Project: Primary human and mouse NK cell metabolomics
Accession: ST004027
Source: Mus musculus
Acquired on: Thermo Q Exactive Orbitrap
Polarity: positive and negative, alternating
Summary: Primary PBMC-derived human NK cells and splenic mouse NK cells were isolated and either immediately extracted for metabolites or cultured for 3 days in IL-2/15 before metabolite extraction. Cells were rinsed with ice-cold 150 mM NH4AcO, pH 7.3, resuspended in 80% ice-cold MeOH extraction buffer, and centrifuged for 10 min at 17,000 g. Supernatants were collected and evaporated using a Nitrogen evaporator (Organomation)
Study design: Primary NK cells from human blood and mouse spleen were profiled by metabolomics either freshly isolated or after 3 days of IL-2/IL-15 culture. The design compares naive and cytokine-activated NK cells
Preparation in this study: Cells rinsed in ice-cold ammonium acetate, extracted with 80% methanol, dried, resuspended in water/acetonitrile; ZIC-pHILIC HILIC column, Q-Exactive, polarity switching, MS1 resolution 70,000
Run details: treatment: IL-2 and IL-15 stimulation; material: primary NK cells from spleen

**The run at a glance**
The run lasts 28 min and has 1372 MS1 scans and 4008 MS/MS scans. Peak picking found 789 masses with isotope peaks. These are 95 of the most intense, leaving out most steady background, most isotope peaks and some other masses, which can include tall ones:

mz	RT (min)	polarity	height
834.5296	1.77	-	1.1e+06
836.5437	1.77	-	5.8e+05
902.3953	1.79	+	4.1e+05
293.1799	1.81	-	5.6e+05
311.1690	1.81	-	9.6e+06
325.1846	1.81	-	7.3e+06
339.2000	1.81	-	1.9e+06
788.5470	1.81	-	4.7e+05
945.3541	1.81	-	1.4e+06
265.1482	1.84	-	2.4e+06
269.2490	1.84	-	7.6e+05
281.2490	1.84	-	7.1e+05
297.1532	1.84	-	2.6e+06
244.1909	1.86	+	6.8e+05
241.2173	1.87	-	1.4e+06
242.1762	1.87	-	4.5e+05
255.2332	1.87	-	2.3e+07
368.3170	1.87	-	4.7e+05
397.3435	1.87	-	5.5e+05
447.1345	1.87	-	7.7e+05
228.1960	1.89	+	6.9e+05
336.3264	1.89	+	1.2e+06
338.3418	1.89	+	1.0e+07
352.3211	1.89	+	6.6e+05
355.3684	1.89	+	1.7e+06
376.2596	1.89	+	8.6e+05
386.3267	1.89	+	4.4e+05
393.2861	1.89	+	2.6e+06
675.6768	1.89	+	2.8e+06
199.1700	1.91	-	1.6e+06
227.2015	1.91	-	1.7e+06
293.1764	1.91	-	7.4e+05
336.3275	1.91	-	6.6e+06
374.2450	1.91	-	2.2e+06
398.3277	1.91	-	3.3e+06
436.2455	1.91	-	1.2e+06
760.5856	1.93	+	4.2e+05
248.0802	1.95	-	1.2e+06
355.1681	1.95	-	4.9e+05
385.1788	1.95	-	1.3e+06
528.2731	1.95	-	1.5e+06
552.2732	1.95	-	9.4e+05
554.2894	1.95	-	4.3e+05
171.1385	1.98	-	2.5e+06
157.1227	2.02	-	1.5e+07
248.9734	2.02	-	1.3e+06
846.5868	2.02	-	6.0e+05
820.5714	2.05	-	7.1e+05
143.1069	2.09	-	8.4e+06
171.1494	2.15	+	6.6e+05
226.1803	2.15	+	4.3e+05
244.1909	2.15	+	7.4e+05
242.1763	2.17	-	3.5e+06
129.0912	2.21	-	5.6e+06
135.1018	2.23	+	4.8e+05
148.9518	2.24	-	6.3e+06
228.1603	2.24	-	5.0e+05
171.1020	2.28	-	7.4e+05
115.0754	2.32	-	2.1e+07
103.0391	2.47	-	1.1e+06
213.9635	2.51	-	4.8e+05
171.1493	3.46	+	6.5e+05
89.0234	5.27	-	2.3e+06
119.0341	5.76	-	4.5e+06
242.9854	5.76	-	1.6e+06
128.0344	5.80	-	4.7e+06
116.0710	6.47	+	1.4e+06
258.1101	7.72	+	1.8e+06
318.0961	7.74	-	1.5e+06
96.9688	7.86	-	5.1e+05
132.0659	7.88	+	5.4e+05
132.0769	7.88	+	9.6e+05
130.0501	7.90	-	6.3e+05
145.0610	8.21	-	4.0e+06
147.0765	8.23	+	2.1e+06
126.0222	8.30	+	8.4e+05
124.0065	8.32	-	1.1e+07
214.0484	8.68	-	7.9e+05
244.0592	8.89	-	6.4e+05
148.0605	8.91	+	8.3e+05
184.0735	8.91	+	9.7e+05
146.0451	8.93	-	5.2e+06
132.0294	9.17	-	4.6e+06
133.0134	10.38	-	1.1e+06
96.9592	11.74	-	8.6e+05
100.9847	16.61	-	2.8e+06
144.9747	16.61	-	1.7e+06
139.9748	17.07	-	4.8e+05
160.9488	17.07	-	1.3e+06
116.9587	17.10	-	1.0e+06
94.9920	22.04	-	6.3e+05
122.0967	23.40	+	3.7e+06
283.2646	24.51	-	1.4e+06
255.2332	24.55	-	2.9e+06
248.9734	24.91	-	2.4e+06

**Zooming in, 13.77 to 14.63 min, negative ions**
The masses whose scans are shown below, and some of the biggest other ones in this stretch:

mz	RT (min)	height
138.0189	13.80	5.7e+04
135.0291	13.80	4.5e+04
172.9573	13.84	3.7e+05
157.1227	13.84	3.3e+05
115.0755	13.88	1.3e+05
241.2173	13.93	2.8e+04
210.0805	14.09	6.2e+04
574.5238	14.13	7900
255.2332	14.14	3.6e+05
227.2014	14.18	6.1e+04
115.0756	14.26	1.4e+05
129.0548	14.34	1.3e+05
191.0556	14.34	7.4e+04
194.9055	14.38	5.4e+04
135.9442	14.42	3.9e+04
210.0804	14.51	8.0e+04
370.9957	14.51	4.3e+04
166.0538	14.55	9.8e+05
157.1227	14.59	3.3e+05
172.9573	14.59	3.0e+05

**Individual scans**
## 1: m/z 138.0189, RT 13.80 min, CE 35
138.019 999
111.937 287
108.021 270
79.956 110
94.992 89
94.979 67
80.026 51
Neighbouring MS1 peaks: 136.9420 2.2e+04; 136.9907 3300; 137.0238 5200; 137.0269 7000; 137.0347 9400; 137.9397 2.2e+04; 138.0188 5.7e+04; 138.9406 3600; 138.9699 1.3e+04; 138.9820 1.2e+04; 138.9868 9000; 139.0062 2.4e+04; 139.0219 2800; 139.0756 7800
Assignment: Best ion formula, uncertain: C6H4NO3-. This spectrum alone may not be enough to confirm it.

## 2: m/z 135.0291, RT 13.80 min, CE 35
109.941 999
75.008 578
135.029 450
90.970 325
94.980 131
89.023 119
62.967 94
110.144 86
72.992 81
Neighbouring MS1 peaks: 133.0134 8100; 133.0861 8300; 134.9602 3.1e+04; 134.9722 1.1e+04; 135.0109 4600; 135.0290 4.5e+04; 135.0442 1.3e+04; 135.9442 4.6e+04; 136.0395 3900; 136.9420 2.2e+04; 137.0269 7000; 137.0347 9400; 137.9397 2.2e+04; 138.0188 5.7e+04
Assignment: Precursor loses C2H4O2 to 75.008. Fragments with one fitting formula: 89.023 C3H5O3-, 75.008 C2H3O3-, 72.992 C2HO3-. The spectrum may be mixed.

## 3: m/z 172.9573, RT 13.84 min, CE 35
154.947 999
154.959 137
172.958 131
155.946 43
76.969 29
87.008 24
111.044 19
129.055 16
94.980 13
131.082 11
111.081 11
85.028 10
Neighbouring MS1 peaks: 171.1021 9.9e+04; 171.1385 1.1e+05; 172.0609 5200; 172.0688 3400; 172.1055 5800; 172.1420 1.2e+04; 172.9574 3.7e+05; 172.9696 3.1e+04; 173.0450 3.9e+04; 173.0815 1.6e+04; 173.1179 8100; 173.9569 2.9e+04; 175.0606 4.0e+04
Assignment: Precursor loses H2O to 154.947. Ranked ion formulas (unconfirmed): C7H3Cl2O-, score 0.78. If right, neutral C7H4Cl2O, [M-H]-.

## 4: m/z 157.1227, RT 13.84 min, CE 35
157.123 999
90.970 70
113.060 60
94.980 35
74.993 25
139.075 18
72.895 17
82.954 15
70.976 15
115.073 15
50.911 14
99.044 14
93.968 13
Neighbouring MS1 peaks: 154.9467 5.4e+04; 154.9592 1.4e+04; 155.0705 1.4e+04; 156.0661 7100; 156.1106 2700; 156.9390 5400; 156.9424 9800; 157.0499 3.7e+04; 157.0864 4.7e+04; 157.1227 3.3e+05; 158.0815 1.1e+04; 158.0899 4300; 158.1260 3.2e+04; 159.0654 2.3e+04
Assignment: Best ion formula, uncertain: C9H17O2-. A better scan would help confirm this.

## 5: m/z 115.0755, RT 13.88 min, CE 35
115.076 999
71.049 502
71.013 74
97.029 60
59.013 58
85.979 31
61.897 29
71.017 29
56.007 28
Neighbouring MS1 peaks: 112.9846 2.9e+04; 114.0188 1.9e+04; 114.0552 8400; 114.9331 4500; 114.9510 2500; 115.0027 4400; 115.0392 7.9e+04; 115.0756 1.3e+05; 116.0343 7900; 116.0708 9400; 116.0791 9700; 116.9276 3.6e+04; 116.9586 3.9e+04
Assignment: Precursor loses C4H8 to 59.013. Ranked ion formulas (unconfirmed): C6H11O2-, score 0.64. If right, neutral C6H12O2, [M-H]-. Under C6H11O2-: fragment formulas: 71.049 C4H7O-, 71.013 C3H3O2-, 59.013 C2H3O2-.

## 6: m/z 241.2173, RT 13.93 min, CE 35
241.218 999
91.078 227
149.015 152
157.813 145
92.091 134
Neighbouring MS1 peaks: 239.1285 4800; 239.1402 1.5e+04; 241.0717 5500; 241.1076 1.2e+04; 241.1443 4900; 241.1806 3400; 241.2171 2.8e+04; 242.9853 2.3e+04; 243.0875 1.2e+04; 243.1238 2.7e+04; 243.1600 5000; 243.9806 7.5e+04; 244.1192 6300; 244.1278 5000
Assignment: Best ion formula, uncertain: C15H29O2-.

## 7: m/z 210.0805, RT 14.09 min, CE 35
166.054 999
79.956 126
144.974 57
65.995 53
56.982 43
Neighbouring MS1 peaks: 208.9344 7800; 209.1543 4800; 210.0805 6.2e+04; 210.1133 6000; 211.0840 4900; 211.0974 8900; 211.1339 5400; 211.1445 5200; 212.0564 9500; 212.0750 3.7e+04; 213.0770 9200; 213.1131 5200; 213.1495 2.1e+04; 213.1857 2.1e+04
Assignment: Ranked ion formulas (unconfirmed): C7H16NO4S-, score 0.68. If right, neutral C7H17NO4S, [M-H]-. Under C7H16NO4S-: fragments: 166.054 C5H12NO3S-, 56.982 C2HS-.

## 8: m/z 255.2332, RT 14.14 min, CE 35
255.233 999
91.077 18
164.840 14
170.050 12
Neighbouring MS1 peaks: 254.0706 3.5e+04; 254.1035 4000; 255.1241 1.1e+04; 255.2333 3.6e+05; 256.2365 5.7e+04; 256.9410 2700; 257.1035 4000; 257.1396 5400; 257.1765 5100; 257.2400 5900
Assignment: Best ion formula, uncertain: C16H31O2-.

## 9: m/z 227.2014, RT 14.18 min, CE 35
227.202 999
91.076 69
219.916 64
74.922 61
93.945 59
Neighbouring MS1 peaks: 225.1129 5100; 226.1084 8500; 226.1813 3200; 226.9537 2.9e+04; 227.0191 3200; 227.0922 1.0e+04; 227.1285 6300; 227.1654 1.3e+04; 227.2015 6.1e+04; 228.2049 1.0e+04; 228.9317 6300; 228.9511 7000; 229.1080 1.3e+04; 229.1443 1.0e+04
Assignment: Best ion formula, uncertain: C14H27O2-.

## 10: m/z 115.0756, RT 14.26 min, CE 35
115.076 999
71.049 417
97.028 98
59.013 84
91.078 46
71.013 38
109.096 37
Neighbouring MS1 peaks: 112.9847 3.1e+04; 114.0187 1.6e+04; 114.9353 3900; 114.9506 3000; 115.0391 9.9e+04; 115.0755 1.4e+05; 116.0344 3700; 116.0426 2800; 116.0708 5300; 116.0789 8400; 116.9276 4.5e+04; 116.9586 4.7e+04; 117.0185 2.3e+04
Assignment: Precursor loses C4H8 to 59.013. Ranked ion formulas (unconfirmed): C6H11O2-, score 0.67. If right, neutral C6H12O2, [M-H]-. Under C6H11O2-: fragments: 71.049 C4H7O-, 71.013 C3H3O2-, 59.013 C2H3O2-.

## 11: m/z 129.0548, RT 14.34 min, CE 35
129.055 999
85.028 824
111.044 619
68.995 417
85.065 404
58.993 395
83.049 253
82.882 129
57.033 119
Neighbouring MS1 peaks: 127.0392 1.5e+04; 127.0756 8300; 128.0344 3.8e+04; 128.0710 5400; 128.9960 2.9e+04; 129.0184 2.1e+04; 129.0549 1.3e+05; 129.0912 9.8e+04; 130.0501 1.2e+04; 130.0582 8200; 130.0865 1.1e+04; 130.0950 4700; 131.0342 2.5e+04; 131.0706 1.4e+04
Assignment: Best ion formula, uncertain: C6H9O3-. The spectrum may be mixed.
Fragment ions:
  129.055 = precursor
  111.044 = C6H7O2- (loss of H2O)
  85.065 = C5H9O- (loss of CO2)
  85.028 = C4H5O2- (loss of C2H4O)
  83.049 = C5H7O- (loss of CH2O2)
  57.033 = C3H5O- (loss of C3H4O2)

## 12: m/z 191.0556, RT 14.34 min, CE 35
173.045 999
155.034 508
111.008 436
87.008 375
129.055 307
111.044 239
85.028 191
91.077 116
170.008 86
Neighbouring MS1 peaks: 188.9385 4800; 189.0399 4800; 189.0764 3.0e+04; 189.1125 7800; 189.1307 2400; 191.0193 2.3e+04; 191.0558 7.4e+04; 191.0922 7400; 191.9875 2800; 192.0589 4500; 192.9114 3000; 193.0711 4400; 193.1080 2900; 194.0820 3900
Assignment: Best ion formula, uncertain: C7H11O6-.
Fragment ions:
  173.045 = C7H9O5- (loss of H2O)
  155.034 = C7H7O4- (loss of 2 H2O)
  129.055 = C6H9O3- (loss of CH2O3)
  111.044 = C6H7O2- (loss of CH4O4)
  111.008 = C5H3O3-
  91.077 = C4H11O2- (loss of C3O4)
  87.008 = C3H3O3-
  85.028 = C4H5O2-

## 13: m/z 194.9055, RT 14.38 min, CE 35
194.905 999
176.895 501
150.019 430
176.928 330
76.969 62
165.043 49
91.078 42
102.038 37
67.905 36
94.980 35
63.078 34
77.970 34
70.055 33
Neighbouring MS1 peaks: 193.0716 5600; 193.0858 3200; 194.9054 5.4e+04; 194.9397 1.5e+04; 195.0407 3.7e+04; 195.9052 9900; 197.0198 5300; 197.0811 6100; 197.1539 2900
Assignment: Likely inorganic or metal-containing ion. A better scan would help confirm this.

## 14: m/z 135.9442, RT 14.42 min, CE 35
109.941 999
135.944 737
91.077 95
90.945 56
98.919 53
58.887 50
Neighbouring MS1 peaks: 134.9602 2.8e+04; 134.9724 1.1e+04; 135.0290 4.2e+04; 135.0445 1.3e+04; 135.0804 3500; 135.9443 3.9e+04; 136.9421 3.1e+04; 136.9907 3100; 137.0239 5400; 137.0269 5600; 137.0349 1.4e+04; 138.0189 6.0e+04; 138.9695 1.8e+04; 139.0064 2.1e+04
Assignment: Likely inorganic or metal-containing ion.

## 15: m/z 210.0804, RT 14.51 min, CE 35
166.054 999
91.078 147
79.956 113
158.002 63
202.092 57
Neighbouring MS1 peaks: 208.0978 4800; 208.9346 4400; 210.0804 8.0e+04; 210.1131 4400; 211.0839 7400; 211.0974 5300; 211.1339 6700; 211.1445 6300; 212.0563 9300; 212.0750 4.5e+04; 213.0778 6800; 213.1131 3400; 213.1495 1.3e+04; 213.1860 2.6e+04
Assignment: Ranked ion formulas (unconfirmed): C7H16NO4S-, score 0.58. If right, neutral C7H17NO4S, [M-H]-. Under C7H16NO4S-: assigned product ions: 166.054 C5H12NO3S-, 91.078 C4H11O2-.

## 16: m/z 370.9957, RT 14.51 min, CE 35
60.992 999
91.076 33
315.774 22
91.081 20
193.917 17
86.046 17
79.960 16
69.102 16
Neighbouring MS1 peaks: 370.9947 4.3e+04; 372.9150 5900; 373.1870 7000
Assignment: Ranked ion formulas (unconfirmed): C10H13O11P2-, score 0.21.

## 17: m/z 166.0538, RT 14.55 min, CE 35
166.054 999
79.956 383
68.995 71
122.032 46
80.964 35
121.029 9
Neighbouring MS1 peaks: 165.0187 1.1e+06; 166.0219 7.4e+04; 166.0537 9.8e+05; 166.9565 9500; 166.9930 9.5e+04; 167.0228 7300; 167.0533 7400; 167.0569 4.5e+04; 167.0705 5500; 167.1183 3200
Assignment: Ranked ion formulas (unconfirmed): C5H12NO3S-, score 0.55. If right, neutral C5H13NO3S, [M-H]-.

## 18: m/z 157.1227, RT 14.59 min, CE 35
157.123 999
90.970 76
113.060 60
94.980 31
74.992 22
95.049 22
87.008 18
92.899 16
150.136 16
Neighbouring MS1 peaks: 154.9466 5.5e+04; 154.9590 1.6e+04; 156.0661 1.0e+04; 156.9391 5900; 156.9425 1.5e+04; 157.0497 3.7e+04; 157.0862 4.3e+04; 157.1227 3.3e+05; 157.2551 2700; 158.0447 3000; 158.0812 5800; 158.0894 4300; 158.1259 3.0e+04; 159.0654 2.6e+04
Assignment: Best ion formula, uncertain: C9H17O2-. A better scan would help confirm this.

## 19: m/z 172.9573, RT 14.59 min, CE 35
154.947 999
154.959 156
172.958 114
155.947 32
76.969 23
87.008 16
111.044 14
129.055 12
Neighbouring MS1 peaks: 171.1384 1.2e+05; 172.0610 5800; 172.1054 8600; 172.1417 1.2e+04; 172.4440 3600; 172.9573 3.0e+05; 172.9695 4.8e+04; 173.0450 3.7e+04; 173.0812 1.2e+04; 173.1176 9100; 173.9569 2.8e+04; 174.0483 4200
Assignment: Precursor loses H2O to 154.947. Ranked ion formulas (unconfirmed): C7H3Cl2O-, score 0.73. If right, neutral C7H4Cl2O, [M-H]-.

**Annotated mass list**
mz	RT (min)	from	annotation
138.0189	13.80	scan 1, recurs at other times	tentatively C6H4NO3- (perhaps background, or a peak's tail)
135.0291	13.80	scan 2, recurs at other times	unassigned (perhaps background, or a peak's tail)
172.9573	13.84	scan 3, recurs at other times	unassigned (perhaps background, or a peak's tail)
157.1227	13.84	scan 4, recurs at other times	tentatively C9H17O2- (perhaps background, or a peak's tail)
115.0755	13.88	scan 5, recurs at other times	unassigned (perhaps background, or a peak's tail)
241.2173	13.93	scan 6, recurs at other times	tentatively C15H29O2- (perhaps background, or a peak's tail)
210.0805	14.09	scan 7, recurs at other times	unassigned (perhaps background, or a peak's tail)
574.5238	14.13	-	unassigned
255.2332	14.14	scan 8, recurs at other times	tentatively C16H31O2- (perhaps background, or a peak's tail)
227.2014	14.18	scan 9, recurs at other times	tentatively C14H27O2- (perhaps background, or a peak's tail)
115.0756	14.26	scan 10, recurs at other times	unassigned (perhaps background, or a peak's tail)
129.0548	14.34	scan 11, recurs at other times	tentatively C6H9O3- (the spectrum may be mixed) (perhaps background, or a peak's tail)
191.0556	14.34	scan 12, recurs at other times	tentatively C7H11O6- (perhaps background, or a peak's tail)
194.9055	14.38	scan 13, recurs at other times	probably an inorganic or metal-containing ion (perhaps background, or a peak's tail)
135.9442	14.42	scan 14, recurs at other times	probably an inorganic or metal-containing ion (perhaps background, or a peak's tail)
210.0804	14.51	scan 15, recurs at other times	unassigned (perhaps background, or a peak's tail)
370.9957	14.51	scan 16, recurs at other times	unassigned (perhaps background, or a peak's tail)
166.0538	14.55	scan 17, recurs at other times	unassigned (perhaps background, or a peak's tail)
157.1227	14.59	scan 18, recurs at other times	tentatively C9H17O2- (perhaps background, or a peak's tail)
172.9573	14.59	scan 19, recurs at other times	unassigned (perhaps background, or a peak's tail)